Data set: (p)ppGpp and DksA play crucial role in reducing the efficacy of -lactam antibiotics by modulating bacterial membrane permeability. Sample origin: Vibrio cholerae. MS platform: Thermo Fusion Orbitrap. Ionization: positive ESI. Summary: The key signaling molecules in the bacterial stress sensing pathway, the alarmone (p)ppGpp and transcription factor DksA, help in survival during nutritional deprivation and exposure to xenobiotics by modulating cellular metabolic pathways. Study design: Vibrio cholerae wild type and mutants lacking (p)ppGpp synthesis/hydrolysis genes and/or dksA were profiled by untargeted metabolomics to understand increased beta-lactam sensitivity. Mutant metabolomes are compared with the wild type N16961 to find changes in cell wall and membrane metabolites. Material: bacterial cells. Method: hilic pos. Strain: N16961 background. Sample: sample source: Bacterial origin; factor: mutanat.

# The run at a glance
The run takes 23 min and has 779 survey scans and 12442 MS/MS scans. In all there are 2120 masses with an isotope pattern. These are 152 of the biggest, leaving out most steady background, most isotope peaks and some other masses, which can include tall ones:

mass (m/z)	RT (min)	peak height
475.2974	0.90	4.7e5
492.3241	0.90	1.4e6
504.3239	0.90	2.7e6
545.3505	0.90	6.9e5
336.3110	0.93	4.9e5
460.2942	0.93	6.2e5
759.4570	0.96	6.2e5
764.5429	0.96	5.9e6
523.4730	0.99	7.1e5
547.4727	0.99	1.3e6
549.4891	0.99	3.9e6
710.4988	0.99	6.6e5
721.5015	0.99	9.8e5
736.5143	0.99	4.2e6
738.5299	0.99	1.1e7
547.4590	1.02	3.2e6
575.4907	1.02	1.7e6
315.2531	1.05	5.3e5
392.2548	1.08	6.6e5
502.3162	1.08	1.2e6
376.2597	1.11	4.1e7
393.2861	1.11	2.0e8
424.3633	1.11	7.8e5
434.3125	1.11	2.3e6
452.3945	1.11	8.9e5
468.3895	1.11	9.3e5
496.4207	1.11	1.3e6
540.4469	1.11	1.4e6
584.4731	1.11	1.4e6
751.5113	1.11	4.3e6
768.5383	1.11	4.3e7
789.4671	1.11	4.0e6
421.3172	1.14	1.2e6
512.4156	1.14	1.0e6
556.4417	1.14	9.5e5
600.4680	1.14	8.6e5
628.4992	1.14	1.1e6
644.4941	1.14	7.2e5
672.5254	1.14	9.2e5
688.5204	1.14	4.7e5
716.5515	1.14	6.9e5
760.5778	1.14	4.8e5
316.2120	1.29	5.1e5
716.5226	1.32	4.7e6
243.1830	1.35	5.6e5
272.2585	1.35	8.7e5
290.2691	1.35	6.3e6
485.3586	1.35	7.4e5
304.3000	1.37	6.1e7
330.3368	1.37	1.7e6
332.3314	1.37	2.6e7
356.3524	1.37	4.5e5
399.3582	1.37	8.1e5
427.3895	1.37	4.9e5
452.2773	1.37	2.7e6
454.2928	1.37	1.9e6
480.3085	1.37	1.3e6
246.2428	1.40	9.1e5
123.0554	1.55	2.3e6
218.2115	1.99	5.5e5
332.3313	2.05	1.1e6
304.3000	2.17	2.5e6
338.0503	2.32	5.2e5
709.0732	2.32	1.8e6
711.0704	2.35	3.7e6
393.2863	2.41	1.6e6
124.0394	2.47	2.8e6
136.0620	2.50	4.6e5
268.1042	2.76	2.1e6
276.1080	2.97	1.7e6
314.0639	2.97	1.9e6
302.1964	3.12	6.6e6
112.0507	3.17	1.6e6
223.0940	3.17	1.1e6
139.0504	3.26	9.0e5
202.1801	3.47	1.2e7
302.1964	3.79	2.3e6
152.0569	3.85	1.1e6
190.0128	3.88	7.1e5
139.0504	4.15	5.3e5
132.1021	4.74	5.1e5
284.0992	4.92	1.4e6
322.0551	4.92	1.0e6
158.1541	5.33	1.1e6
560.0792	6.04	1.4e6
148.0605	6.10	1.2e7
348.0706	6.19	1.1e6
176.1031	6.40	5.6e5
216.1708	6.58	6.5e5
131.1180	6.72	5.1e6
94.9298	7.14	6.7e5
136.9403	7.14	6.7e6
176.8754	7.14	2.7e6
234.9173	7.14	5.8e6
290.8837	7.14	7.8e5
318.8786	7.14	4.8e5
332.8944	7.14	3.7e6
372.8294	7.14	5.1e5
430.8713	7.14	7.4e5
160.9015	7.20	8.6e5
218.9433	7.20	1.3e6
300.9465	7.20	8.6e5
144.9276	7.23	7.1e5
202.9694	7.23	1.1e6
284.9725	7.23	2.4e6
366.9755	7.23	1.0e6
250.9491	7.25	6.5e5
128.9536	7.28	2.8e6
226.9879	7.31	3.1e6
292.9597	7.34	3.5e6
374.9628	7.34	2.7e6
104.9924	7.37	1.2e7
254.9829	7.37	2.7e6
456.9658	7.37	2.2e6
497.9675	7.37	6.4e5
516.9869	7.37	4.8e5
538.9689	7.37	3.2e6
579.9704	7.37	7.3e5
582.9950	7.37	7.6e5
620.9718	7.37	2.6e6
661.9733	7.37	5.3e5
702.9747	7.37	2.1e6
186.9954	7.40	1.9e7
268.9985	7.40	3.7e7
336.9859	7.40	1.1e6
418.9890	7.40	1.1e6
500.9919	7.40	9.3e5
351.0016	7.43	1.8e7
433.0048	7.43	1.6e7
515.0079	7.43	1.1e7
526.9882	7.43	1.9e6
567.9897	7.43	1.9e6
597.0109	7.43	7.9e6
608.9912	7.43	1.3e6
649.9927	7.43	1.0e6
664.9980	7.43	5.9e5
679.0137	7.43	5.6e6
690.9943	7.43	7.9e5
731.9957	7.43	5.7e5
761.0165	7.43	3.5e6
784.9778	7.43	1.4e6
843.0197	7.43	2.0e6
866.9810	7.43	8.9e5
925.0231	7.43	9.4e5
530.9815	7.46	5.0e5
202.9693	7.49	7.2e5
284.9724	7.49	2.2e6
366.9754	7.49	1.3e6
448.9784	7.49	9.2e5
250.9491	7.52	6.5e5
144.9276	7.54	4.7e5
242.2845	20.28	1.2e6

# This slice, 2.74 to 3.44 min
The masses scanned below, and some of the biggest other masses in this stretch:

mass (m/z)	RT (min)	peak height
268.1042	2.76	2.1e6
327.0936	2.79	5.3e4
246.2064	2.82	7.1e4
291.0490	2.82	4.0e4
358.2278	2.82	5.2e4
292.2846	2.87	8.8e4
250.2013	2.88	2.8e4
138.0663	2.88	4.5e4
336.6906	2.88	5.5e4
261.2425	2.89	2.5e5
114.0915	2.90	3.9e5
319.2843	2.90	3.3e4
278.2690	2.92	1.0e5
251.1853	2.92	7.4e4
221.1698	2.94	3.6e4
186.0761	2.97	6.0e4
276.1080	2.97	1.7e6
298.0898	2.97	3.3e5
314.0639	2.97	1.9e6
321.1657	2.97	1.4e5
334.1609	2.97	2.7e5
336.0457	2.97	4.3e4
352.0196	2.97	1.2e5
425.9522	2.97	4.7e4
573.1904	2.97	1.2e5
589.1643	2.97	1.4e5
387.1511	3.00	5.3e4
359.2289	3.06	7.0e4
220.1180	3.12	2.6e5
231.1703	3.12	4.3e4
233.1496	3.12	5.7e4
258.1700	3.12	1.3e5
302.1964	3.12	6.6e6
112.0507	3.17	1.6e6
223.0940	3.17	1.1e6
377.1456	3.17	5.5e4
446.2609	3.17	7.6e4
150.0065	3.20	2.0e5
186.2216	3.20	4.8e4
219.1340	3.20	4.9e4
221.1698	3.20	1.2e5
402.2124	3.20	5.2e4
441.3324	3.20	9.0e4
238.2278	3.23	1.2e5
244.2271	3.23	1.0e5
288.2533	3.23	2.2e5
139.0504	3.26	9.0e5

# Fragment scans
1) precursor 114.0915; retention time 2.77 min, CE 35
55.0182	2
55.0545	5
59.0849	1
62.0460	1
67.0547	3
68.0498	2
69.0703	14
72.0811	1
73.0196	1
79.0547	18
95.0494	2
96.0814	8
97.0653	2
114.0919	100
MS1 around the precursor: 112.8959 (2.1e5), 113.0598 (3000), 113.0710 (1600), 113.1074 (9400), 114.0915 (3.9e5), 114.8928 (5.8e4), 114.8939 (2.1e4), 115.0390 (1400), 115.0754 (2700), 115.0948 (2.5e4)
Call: Composition C6H12NO+; not identified further. Estimated probability 1.00.
Peaks: 114.0919 C6H12NO+ precursor; 97.0653 C6H9O+ (loss of NH3); 96.0814 C6H10N+ (loss of H2O); 79.0547 C6H7+ (loss of H2O + NH3); 72.0811 C4H10N+ (loss of C2H2O); 69.0703 C5H9+ (loss of CH3NO); 68.0498 C4H6N+ (loss of C2H6O); 67.0547 C5H7+ (loss of CH5NO); 59.0849 C4H11+ (loss of C2HNO); 55.0545 C4H7+ (loss of C2H5NO); 55.0182 C3H3O+ (loss of C3H9N)

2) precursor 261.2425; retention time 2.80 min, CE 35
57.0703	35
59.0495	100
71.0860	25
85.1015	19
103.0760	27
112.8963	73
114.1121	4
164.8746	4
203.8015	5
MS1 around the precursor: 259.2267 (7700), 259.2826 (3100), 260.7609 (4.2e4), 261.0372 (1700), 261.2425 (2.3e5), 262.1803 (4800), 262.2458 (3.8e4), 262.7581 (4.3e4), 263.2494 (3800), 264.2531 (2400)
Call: Likely formula C15H32O3 ([M+H]+, ion C15H33O3+). Estimated probability 0.97. Likely class: Organooxygen compounds.
Peaks: 103.0760 C5H11O2+ (loss of C10H22O); 85.1015 C6H13+ (loss of C9H20O3); 71.0860 C5H11+ (loss of C10H22O3); 59.0495 C3H7O+; 57.0703 C4H9+
Ranked candidates for C15H32O3 [M+H]+: 1-[2-(2-methoxyethoxy)ethoxy]decane, CCCCCCCCCCOCCOCCOC (45%); other (55%)

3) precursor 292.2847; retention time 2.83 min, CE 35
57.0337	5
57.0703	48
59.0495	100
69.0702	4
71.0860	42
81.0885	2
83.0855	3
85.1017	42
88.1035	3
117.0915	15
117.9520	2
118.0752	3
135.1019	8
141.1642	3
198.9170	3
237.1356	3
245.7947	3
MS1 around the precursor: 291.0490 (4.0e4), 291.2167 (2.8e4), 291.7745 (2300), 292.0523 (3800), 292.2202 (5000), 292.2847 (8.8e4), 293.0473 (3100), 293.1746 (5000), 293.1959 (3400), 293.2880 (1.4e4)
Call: Likely formula C16H34O3 ([M+NH4]+, ion C16H38NO3+). Estimated probability 0.95.
Peaks: 135.1019 C6H15O3+ (loss of C10H23N); 117.0915 C6H13O2+; 85.1017 C6H13+; 71.0860 C5H11+; 69.0702 C5H9+; 59.0495 C3H7O+; 57.0703 C4H9+; 57.0337 C3H5O+

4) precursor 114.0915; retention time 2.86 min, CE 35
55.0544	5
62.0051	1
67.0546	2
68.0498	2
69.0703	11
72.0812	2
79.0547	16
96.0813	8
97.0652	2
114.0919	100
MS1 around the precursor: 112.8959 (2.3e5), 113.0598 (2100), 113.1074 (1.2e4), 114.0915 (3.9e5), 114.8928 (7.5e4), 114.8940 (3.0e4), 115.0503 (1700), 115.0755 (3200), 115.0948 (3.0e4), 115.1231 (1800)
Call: Composition C6H12NO+; not identified further. Estimated probability 1.00.
Peaks: 114.0919 C6H12NO+ precursor; 97.0652 C6H9O+ (loss of NH3); 96.0813 C6H10N+ (loss of H2O); 79.0547 C6H7+ (loss of H2O + NH3); 72.0812 C4H10N+ (loss of C2H2O); 69.0703 C5H9+ (loss of CH3NO); 68.0498 C4H6N+ (loss of C2H6O); 67.0546 C5H7+ (loss of CH5NO); 55.0544 C4H7+ (loss of C2H5NO)

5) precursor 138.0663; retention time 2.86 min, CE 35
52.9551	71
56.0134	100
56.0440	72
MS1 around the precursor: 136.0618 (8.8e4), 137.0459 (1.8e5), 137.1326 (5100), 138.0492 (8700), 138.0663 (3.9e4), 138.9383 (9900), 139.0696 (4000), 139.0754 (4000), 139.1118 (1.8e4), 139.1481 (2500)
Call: Composition C6H8N3O+; not identified further.

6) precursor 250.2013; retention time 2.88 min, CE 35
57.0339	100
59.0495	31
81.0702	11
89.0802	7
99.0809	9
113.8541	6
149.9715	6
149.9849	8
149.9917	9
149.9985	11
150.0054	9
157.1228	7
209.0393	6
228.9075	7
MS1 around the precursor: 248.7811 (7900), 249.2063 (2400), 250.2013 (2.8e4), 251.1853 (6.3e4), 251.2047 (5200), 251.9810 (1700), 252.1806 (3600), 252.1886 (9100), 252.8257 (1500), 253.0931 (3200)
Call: Composition C12H28NO4+; not identified further. This ion alone may not settle the call. Estimated probability 0.96.
Peaks: 157.1228 C9H17O2+; 99.0809 C6H11O+; 81.0702 C6H9+; 59.0495 C3H7O+ (loss of C9H21NO3); 57.0339 C3H5O+

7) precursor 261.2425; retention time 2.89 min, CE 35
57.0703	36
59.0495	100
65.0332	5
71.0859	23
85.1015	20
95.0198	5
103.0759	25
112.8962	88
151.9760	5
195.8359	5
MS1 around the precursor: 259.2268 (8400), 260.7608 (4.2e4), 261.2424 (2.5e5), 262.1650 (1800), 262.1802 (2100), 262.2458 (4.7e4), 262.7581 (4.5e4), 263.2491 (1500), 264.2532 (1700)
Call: Likely formula C15H32O3 ([M+H]+, ion C15H33O3+). Estimated probability 0.96. Likely class: Organooxygen compounds.
Peaks: 103.0759 C5H11O2+ (loss of C10H22O); 85.1015 C6H13+ (loss of C9H20O3); 71.0859 C5H11+ (loss of C10H22O3); 59.0495 C3H7O+; 57.0703 C4H9+
Ranked candidates for C15H32O3 [M+H]+: 1-[2-(2-methoxyethoxy)ethoxy]decane, CCCCCCCCCCOCCOCCOC (45%); other (55%)

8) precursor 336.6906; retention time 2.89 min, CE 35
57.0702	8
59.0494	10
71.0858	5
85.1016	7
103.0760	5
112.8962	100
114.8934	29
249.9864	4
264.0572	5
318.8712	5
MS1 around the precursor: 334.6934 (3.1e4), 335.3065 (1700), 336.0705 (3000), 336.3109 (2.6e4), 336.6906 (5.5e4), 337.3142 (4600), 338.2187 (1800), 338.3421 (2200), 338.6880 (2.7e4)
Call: Likely inorganic or metal-containing ion. Estimated probability 0.80.

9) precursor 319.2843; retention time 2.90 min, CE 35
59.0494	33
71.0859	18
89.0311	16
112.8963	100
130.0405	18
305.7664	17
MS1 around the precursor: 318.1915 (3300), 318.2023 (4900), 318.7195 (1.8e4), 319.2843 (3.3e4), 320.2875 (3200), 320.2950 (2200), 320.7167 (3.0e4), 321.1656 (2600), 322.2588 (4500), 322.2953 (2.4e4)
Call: No annotation.

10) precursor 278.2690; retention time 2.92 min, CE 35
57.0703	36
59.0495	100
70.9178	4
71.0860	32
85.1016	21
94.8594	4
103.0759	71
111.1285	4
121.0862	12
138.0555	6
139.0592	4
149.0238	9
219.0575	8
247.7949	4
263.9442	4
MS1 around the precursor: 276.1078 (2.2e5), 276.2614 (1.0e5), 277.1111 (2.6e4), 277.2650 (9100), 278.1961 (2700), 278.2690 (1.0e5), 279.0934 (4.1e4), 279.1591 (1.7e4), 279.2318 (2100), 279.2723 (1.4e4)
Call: [M+NH4]+ of C15H32O3; a weak lead is 1-[2-(2-methoxyethoxy)ethoxy]decane, CCCCCCCCCCOCCOCCOC or something close to it. Estimated probability 0.52. Likely class: Organooxygen compounds.
Peaks: 121.0862 C5H13O3+ (loss of C10H23N); 103.0759 C5H11O2+; 85.1016 C6H13+; 71.0860 C5H11+; 59.0495 C3H7O+; 57.0703 C4H9+

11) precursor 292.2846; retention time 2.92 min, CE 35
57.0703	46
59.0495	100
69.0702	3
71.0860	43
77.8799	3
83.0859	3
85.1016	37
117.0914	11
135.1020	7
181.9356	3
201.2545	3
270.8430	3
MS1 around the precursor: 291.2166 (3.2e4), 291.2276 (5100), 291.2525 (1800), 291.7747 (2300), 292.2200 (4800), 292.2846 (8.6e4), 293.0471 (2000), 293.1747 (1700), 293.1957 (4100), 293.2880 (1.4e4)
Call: Likely formula C16H34O3 ([M+NH4]+, ion C16H38NO3+). Estimated probability 0.95.
Peaks: 135.1020 C6H15O3+ (loss of C10H23N); 117.0914 C6H13O2+; 85.1016 C6H13+; 71.0860 C5H11+; 59.0495 C3H7O+; 57.0703 C4H9+

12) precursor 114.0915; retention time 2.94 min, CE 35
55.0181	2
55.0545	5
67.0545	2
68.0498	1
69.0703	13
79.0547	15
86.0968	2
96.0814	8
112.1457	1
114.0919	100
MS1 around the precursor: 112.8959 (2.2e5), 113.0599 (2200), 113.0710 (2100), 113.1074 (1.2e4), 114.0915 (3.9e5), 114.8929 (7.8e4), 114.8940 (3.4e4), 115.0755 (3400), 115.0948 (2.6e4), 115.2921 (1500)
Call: Composition C6H12NO+; not identified further. Estimated probability 1.00.
Peaks: 114.0919 C6H12NO+ precursor; 96.0814 C6H10N+ (loss of H2O); 86.0968 C5H12N+ (loss of CO); 79.0547 C6H7+ (loss of H2O + NH3); 69.0703 C5H9+ (loss of CH3NO); 68.0498 C4H6N+ (loss of C2H6O); 67.0545 C5H7+ (loss of CH5NO); 55.0545 C4H7+ (loss of C2H5NO); 55.0181 C3H3O+ (loss of C3H9N)

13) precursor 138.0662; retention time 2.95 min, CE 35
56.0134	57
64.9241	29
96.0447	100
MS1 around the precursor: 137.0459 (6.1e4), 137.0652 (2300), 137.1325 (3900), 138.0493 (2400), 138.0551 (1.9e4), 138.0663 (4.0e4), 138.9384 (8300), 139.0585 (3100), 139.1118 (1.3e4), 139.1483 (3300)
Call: Likely formula C6H7N3O ([M+H]+, ion C6H8N3O+). Estimated probability 0.72.
Peaks: 96.0447 C5H6NO+ (loss of CH2N2); 56.0134 C2H2NO+ (loss of C4H6N2)
Ranked candidates for C6H7N3O [M+H]+: picolinohydrazide, NNC(=O)c1ccccn1 (8%); 6-aminonicotinamide, NC(=O)c1ccc(N)nc1 (5%); other (87%)

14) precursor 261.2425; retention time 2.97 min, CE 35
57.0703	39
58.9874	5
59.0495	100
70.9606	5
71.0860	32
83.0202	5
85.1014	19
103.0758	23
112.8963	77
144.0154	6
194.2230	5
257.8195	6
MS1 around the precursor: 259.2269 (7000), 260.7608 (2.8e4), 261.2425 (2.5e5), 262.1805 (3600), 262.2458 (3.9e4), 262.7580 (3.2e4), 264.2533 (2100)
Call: Likely formula C15H32O3 ([M+H]+, ion C15H33O3+). Estimated probability 0.96.
Peaks: 103.0758 C5H11O2+ (loss of C10H22O); 85.1014 C6H13+ (loss of C9H20O3); 71.0860 C5H11+ (loss of C10H22O3); 59.0495 C3H7O+; 57.0703 C4H9+
Ranked candidates for C15H32O3 [M+H]+: 1-[2-(2-methoxyethoxy)ethoxy]decane, CCCCCCCCCCOCCOCCOC (45%); other (55%)

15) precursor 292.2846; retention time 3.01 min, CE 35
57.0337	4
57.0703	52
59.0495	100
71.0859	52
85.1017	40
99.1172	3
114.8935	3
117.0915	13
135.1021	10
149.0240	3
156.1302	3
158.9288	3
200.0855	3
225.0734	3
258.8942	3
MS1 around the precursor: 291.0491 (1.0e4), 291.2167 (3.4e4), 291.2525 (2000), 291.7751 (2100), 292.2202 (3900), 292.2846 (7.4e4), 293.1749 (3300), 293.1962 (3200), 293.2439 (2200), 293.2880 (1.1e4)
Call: Likely formula C16H34O3 ([M+NH4]+, ion C16H38NO3+). Estimated probability 0.95.
Peaks: 135.1021 C6H15O3+ (loss of C10H23N); 117.0915 C6H13O2+; 85.1017 C6H13+; 71.0859 C5H11+; 59.0495 C3H7O+; 57.0703 C4H9+; 57.0337 C3H5O+

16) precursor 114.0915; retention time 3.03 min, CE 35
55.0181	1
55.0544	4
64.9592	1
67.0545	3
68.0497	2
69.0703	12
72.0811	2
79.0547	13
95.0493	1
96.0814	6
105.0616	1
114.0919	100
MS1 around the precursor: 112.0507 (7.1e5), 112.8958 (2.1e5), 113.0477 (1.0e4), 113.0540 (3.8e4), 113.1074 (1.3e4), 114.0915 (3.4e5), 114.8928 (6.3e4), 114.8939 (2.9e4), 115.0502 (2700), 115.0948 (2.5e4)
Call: Composition C6H12NO+; not identified further. Estimated probability 1.00.
Peaks: 114.0919 C6H12NO+ precursor; 96.0814 C6H10N+ (loss of H2O); 79.0547 C6H7+ (loss of H2O + NH3); 72.0811 C4H10N+ (loss of C2H2O); 69.0703 C5H9+ (loss of CH3NO); 68.0497 C4H6N+ (loss of C2H6O); 67.0545 C5H7+ (loss of CH5NO); 55.0544 C4H7+ (loss of C2H5NO); 55.0181 C3H3O+ (loss of C3H9N)

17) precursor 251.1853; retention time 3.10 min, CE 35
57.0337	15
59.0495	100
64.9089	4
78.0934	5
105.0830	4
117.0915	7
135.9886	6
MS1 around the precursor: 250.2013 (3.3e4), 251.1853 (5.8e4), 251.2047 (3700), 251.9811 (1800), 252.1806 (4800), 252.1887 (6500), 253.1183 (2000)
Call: [M+H]+ of C12H26O5; a weak lead is Tetrapropylene glycol, CC(O)COC(C)COC(C)COC(C)CO or something close to it. Estimated probability 0.51. Likely class: Organooxygen compounds.
Peaks: 117.0915 C6H13O2+ (loss of C6H14O3); 59.0495 C3H7O+ (loss of C9H20O4); 57.0337 C3H5O+
Ranked candidates for C12H26O5 [M+H]+: Tetrapropylene glycol, CC(O)COC(C)COC(C)COC(C)CO (38%); CC(O)COCC(C)OC(C)COCC(C)O (7%); 1-[2-[2-(2-hydroxypropoxy)propoxy]propoxy]propan-2-ol, CC(O)COCC(C)OCC(C)OCC(C)O (6%); 3-[3-[3-(3-hydroxypropoxy)propoxy]propoxy]propan-1-ol, OCCCOCCCOCCCOCCCO (4%); other (45%)

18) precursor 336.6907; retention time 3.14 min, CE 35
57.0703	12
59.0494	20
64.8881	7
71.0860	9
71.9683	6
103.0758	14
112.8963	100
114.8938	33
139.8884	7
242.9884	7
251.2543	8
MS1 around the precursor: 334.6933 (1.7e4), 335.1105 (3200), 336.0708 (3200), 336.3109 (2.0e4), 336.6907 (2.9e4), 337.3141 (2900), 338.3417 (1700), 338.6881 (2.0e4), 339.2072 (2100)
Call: Likely inorganic or metal-containing ion. Estimated probability 0.80.

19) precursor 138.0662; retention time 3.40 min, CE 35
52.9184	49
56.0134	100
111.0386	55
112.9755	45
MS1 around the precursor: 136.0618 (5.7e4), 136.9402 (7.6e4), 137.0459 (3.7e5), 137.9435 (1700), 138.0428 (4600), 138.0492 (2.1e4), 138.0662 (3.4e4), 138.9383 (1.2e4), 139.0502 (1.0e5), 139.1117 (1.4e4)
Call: Composition C6H8N3O+; not identified further.

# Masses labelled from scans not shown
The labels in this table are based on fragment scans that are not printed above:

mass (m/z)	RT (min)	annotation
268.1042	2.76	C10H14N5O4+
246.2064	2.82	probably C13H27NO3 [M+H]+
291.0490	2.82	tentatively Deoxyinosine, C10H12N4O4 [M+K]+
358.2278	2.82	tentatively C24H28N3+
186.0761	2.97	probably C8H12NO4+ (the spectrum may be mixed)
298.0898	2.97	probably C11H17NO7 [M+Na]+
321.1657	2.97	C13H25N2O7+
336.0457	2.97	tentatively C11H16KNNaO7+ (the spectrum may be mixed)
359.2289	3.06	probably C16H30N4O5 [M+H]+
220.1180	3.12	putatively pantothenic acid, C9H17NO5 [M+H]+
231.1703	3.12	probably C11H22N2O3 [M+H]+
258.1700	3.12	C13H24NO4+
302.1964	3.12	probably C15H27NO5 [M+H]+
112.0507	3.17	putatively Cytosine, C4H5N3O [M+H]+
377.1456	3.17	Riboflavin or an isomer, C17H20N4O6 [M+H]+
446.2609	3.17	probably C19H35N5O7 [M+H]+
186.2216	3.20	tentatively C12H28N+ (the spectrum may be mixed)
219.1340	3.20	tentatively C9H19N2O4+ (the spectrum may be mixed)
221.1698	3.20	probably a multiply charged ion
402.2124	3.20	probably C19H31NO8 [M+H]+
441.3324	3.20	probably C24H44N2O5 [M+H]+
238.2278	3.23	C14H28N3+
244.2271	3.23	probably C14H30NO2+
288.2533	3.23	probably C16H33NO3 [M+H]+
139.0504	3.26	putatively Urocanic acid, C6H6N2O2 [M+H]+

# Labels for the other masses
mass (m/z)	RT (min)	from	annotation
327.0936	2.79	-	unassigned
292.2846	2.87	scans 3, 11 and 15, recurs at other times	probably C16H34O3 [M+NH4]+ (perhaps background, or a peak's tail)
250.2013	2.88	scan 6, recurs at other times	probably C12H28NO4+ (perhaps background, or a peak's tail)
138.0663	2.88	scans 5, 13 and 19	probably C6H7N3O [M+H]+
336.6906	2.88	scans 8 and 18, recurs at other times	probably an inorganic or metal-containing ion (perhaps background, or a peak's tail)
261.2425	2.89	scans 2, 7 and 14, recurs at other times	probably C15H32O3 [M+H]+ (perhaps background, or a peak's tail)
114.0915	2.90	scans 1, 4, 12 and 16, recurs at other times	C6H12NO+ (perhaps background, or a peak's tail)
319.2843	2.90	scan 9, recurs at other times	unassigned (perhaps background, or a peak's tail)
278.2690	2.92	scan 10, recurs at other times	tentatively 1-[2-(2-methoxyethoxy)ethoxy]decane or an isomer, C15H32O3 [M+NH4]+, usually a lab contaminant (perhaps background, or a peak's tail)
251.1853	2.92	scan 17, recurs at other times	tentatively Tetrapropylene glycol or an isomer, C12H26O5 [M+H]+, usually a lab contaminant (perhaps background, or a peak's tail)
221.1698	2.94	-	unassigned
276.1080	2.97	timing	probably [M+H]+ of the molecule that gives 298.0898 (C11H17NO7)
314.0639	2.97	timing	probably [M+K]+ of the molecule that gives 298.0898 (C11H17NO7)
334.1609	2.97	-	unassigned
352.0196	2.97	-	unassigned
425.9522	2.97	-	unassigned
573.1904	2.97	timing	probably [2M+Na]+ of the molecule that gives 298.0898 (C11H17NO7)
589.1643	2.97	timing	probably [2M+K]+ of the molecule that gives 298.0898 (C11H17NO7)
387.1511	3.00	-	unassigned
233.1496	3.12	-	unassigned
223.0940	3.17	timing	probably [2M+H]+ of the molecule that gives 112.0507 (putatively Cytosine)
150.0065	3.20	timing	probably [M+K]+ of the molecule that gives 112.0507 (putatively Cytosine)

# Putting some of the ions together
- At 2.97 min, 5 masses probably come from one molecule, C11H17NO7: 298.0898 [M+Na]+, 276.1080 [M+H]+, 314.0639 [M+K]+, 573.1904 [2M+Na]+ and 589.1643 [2M+K]+.
- At 3.17 min, 3 masses probably come from one molecule, putatively Cytosine (C4H5N3O): 112.0507 [M+H]+, 150.0065 [M+K]+ and 223.0940 [2M+H]+.